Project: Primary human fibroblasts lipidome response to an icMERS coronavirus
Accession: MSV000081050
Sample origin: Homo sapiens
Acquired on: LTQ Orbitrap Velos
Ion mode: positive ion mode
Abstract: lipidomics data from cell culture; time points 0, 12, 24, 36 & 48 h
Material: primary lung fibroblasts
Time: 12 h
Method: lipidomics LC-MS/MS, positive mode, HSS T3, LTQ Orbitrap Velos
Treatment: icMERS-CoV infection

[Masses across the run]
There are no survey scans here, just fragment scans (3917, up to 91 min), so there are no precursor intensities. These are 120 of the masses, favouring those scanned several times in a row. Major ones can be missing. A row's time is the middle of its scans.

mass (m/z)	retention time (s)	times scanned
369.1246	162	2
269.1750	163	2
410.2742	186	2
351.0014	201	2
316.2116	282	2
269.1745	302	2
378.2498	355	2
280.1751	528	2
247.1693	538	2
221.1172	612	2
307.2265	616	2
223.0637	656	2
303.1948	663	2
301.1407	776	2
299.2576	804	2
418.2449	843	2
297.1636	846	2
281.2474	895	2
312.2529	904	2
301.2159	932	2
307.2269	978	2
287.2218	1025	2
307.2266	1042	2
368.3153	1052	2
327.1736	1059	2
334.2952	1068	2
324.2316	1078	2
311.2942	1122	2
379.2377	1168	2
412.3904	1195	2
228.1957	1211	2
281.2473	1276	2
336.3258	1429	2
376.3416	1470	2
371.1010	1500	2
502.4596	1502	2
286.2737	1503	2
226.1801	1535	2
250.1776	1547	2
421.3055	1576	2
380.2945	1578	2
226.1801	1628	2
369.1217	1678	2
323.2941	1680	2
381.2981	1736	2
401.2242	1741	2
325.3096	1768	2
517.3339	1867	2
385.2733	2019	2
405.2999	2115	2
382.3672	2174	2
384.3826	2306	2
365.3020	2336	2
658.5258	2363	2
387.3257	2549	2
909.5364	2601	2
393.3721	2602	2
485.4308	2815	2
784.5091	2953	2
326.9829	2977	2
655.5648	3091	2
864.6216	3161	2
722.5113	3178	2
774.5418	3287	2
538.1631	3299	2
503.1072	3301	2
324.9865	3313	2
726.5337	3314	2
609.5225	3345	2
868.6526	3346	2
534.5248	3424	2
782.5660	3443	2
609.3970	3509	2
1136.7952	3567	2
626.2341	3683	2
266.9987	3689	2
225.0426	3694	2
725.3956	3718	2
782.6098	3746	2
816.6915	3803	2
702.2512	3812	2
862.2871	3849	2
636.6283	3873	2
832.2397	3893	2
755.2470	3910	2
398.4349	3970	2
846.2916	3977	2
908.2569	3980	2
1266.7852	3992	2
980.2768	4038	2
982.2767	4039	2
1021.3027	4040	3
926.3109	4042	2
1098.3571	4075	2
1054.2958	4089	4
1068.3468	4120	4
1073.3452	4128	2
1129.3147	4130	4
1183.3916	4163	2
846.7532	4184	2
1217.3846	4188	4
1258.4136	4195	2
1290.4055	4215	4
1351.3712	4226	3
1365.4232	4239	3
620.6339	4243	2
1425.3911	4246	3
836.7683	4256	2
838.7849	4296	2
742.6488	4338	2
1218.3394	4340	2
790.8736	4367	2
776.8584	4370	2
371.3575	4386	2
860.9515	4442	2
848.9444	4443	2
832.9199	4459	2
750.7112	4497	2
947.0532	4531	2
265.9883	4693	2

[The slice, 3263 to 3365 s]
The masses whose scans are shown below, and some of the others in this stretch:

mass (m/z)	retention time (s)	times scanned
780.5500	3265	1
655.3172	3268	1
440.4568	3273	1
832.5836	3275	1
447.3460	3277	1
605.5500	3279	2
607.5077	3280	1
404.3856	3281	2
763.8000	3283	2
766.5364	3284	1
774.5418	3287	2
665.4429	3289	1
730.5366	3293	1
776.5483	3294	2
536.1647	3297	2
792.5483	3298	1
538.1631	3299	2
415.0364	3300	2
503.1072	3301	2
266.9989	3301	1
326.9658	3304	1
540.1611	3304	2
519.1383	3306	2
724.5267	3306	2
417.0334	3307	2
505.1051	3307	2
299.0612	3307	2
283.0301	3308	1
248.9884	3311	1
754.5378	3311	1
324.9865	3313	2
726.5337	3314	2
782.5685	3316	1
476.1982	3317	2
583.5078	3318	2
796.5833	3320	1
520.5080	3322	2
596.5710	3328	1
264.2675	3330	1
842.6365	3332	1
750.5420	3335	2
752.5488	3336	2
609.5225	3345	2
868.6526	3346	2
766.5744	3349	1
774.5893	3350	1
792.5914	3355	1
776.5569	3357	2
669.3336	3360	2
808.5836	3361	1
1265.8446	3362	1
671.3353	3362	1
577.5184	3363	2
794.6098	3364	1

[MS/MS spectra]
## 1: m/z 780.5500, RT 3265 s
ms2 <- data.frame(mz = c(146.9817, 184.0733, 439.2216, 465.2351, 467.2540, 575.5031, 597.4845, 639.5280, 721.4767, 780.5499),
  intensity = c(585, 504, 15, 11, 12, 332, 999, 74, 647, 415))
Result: Ion formula C42H80NNaO8P+; adduct and structure open. Likely class: Glycerophospholipids.
Peaks:
  780.5499 C42H80NNaO8P+ (precursor)
  721.4767 C39H71NaO8P+ loss of C3H9N
  575.5031 C37H67O4+
  146.9817 C2H5NaO4P+

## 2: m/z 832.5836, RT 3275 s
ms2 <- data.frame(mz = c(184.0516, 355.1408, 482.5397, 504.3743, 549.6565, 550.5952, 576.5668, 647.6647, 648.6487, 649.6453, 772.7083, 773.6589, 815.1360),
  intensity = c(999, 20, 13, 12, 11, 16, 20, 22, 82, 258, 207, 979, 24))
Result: Likely formula C48H82NO8P ([M+H]+, ion C48H83NO8P+). Some main peaks are unassigned, so the spectrum may be mixed.

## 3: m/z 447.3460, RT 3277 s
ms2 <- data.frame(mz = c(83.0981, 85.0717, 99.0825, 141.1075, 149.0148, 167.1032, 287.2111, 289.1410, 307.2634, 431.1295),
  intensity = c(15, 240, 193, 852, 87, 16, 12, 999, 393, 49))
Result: Likely formula C28H46O4 ([M+H]+, ion C28H47O4+). Some main peaks are unassigned, so the spectrum may be mixed.

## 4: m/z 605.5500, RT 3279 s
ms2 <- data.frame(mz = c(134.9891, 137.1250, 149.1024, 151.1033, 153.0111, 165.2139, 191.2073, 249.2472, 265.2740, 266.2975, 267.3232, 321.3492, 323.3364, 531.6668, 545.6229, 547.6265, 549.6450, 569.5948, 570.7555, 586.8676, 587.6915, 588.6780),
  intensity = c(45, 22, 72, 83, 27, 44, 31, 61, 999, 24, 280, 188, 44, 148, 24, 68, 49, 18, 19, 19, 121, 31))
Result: Ion formula C39H73O4+; adduct and structure open. A better scan would help confirm this. Some main peaks are unassigned, so the spectrum may be mixed.

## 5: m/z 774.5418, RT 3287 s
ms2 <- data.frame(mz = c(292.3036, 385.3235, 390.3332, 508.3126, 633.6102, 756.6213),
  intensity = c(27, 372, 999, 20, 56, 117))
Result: Ion formula C45H77NO7P+; adduct and structure open. A better scan would help confirm this.

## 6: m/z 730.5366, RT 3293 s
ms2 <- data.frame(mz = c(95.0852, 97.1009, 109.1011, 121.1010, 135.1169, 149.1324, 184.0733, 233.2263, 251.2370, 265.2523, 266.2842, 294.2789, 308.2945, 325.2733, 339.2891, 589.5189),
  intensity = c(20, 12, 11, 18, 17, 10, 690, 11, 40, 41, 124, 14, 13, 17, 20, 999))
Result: Ion formula C40H77NO8P+; adduct and structure open.
Peaks:
  589.5189 C38H69O4+
  266.2842 C18H36N+
  265.2523 C18H33O+
  251.2370 C17H31O+
  184.0733 C5H15NO4P+

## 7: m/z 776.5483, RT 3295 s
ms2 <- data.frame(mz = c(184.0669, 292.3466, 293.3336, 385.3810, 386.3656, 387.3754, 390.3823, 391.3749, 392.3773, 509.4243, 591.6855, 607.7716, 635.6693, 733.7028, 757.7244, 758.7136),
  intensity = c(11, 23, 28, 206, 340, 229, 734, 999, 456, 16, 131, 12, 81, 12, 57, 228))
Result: Best ion formula, uncertain: C45H77NO7P+. What was isolated is the M+2 isotope of that ion.

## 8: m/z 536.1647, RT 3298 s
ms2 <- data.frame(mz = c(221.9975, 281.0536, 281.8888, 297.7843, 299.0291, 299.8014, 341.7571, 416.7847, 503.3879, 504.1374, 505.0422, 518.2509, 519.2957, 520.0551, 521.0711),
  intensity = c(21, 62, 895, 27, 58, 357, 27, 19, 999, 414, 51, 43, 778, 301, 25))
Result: Reads as siloxane background ion. A better scan would help confirm this.

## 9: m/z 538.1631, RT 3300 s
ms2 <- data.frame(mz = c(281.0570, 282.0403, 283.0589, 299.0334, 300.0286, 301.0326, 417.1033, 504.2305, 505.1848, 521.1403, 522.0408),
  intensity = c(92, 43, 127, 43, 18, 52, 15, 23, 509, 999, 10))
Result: Tentative formulas, best first: C22H33N3NaO7S2+, score 0.34; C24H29FN3O8S+, score 0.22.

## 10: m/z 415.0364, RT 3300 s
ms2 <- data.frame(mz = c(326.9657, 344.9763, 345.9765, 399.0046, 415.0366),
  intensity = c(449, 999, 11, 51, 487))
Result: Reads as inorganic or metal-containing ion.

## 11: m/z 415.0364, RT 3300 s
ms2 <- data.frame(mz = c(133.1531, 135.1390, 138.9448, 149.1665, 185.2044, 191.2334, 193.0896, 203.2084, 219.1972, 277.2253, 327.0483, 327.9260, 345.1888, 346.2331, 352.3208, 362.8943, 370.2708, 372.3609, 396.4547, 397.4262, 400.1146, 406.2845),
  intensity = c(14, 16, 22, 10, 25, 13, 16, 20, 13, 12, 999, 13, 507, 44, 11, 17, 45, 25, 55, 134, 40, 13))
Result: Reads as inorganic or metal-containing ion. A better scan would help confirm this.

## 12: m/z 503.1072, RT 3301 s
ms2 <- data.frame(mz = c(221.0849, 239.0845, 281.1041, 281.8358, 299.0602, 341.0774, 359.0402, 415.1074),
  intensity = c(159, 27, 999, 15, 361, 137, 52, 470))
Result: Reads as siloxane background ion. A better scan would help confirm this.

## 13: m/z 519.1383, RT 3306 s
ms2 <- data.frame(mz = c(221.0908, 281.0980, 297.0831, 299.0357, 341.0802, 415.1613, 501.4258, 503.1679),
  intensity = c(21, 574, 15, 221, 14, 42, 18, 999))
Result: Reads as siloxane background ion. A better scan would help confirm this.

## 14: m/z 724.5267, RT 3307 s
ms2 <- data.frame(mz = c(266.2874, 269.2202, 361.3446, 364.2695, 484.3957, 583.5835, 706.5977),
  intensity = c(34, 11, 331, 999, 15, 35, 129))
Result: Ion formula C41H75NO7P+; adduct and structure open. A better scan would help confirm this.

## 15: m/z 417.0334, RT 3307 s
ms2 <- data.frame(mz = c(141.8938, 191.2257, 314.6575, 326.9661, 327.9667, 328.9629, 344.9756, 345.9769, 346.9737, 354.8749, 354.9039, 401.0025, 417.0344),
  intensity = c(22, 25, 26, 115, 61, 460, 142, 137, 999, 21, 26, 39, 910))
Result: Reads as inorganic or metal-containing ion.

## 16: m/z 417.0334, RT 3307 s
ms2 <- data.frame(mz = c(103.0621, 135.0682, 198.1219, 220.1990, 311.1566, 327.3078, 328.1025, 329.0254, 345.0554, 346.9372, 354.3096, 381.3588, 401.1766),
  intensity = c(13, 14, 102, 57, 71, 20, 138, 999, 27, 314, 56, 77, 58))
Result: Reads as inorganic or metal-containing ion. A better scan would help confirm this.

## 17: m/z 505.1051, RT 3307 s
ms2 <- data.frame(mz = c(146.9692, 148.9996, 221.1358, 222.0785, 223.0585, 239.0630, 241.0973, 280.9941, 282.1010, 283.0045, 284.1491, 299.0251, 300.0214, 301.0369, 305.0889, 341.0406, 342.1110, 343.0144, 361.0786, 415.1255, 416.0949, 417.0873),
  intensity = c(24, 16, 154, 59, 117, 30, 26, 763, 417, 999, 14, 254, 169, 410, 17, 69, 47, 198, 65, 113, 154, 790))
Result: Reads as siloxane background ion. A better scan would help confirm this.

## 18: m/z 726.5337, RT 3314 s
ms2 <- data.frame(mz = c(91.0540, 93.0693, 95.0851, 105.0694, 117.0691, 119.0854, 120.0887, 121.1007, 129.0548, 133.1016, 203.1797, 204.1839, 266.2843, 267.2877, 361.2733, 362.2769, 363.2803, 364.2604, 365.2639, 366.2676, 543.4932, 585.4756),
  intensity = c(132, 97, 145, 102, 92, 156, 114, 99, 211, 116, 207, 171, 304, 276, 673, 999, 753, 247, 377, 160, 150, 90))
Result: Best ion formula, uncertain: C41H75NO7P+. What was isolated is the M+2 isotope of that ion.

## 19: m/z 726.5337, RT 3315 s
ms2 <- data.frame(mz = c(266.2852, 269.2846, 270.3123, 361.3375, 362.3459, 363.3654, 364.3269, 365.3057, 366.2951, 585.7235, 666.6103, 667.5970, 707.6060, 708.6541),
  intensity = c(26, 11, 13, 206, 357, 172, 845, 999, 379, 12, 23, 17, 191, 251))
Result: Best ion formula, uncertain: C41H75NO7P+. What was isolated is the M+2 isotope of that ion.

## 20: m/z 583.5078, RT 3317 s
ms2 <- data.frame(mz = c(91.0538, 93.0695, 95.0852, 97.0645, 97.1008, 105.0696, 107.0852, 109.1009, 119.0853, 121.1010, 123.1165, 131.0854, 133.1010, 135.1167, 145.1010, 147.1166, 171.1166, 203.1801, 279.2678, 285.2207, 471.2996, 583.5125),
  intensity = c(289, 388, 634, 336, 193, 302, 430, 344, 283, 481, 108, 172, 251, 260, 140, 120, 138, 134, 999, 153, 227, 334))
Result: Best ion formula, uncertain: C39H67O3+.
Peaks:
  583.5125 C39H67O3+ (precursor)
  285.2207 C20H29O+
  279.2678 C19H35O+
  203.1801 C15H23+
  171.1166 C13H15+
  147.1166 C11H15+
  145.1010 C11H13+
  135.1167 C10H15+
  133.1010 C10H13+
  131.0854 C10H11+
  123.1165 C9H15+
  121.1010 C9H13+
  119.0853 C9H11+
  109.1009 C8H13+
  107.0852 C8H11+
  105.0696 C8H9+
  97.1008 C7H13+
  97.0645 C6H9O+
  95.0852 C7H11+
  93.0695 C7H9+
  91.0538 C7H7+

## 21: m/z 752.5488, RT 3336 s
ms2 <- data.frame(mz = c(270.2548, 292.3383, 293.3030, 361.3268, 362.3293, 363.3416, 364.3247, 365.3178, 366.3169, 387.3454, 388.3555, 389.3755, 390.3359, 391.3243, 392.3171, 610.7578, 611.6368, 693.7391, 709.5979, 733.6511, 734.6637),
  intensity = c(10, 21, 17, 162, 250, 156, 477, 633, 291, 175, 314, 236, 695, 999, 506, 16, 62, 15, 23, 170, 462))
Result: Tentatively the lipid PE 38:4 (C43H78NO8P, [M+H-H2O]+). What was isolated is the M+2 isotope of that ion.

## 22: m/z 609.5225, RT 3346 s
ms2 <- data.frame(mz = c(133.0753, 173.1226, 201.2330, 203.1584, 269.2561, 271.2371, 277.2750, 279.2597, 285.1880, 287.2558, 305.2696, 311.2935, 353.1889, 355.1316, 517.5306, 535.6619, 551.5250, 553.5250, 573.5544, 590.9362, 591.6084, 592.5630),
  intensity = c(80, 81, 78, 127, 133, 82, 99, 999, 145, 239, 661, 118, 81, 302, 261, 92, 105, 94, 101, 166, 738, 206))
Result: Low-mass fragments fit 133.0753 C8H9N2+.

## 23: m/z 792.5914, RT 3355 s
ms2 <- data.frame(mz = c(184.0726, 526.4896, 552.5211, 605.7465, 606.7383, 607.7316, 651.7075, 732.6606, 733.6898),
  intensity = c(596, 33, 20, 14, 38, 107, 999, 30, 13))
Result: Lipid: PC O-38:6 (C46H82NO7P, [M+H]+).
Peaks:
  184.0726 C5H15NO4P+

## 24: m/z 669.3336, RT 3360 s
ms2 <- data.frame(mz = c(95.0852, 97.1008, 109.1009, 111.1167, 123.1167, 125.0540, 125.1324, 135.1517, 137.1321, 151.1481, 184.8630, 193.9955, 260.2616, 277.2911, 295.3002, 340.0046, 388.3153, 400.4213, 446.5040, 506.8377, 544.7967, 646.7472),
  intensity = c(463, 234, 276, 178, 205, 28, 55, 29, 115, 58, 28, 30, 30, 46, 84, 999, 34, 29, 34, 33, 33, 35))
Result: Low-mass fragments fit 151.1481 C11H19+, 137.1321 C10H17+, 125.1324 C9H17+, 123.1167 C9H15+, 111.1167 C8H15+, 109.1009 C8H13+, 97.1008 C7H13+, 95.0852 C7H11+.

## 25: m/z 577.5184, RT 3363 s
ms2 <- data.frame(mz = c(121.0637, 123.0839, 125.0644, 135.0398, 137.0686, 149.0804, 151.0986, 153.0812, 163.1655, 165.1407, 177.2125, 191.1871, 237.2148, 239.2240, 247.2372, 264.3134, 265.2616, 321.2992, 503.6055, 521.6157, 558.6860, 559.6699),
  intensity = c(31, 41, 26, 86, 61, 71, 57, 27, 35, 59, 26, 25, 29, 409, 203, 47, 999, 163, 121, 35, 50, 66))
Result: Ion formula C37H69O4+; adduct and structure open. A better scan would help confirm this. Some main peaks are unassigned, so the spectrum may be mixed.

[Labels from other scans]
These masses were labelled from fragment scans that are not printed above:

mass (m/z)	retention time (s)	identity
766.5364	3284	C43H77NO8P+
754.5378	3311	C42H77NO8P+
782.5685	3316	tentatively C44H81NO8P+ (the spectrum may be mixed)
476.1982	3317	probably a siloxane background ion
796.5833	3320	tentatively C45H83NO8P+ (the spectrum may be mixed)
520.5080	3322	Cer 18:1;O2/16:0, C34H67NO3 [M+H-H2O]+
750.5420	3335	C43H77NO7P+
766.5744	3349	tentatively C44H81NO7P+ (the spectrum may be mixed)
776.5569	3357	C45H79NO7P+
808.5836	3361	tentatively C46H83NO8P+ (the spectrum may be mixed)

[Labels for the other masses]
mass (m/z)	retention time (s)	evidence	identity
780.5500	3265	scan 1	C42H80NNaO8P+
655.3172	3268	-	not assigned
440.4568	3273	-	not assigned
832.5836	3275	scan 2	probably C48H82NO8P [M+H]+ (the spectrum may be mixed)
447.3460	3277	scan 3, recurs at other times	probably C28H46O4 [M+H]+ (the spectrum may be mixed) (perhaps background, or a peak's tail)
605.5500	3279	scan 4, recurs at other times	probably C39H73O4+ (the spectrum may be mixed) (perhaps background, or a peak's tail)
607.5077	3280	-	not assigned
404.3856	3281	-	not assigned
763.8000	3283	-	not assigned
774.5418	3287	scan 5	probably C45H77NO7P+
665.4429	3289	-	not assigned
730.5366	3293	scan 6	C40H77NO8P+
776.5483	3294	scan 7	perhaps an isotope peak of C45H77NO7P+
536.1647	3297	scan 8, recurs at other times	probably a siloxane background ion (perhaps background, or a peak's tail)
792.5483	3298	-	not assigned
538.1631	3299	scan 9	not assigned
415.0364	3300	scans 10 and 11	probably an inorganic or metal-containing ion
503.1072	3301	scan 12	probably a siloxane background ion
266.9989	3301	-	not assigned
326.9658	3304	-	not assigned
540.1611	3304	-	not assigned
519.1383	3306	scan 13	probably a siloxane background ion
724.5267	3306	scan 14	probably C41H75NO7P+
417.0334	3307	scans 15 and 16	probably an inorganic or metal-containing ion
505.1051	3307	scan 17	probably a siloxane background ion
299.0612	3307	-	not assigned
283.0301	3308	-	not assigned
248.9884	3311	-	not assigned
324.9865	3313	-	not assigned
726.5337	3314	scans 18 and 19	perhaps an isotope peak of C41H75NO7P+
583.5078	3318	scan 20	tentatively C39H67O3+
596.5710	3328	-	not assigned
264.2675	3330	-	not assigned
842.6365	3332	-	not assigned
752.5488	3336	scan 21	perhaps an isotope peak of C43H77NO7P+
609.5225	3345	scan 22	not assigned
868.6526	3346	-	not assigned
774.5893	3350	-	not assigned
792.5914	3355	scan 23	PC O-38:6, C46H82NO7P [M+H]+
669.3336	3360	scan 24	not assigned
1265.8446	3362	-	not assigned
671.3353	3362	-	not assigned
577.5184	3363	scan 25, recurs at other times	probably C37H69O4+ (the spectrum may be mixed) (perhaps background, or a peak's tail)
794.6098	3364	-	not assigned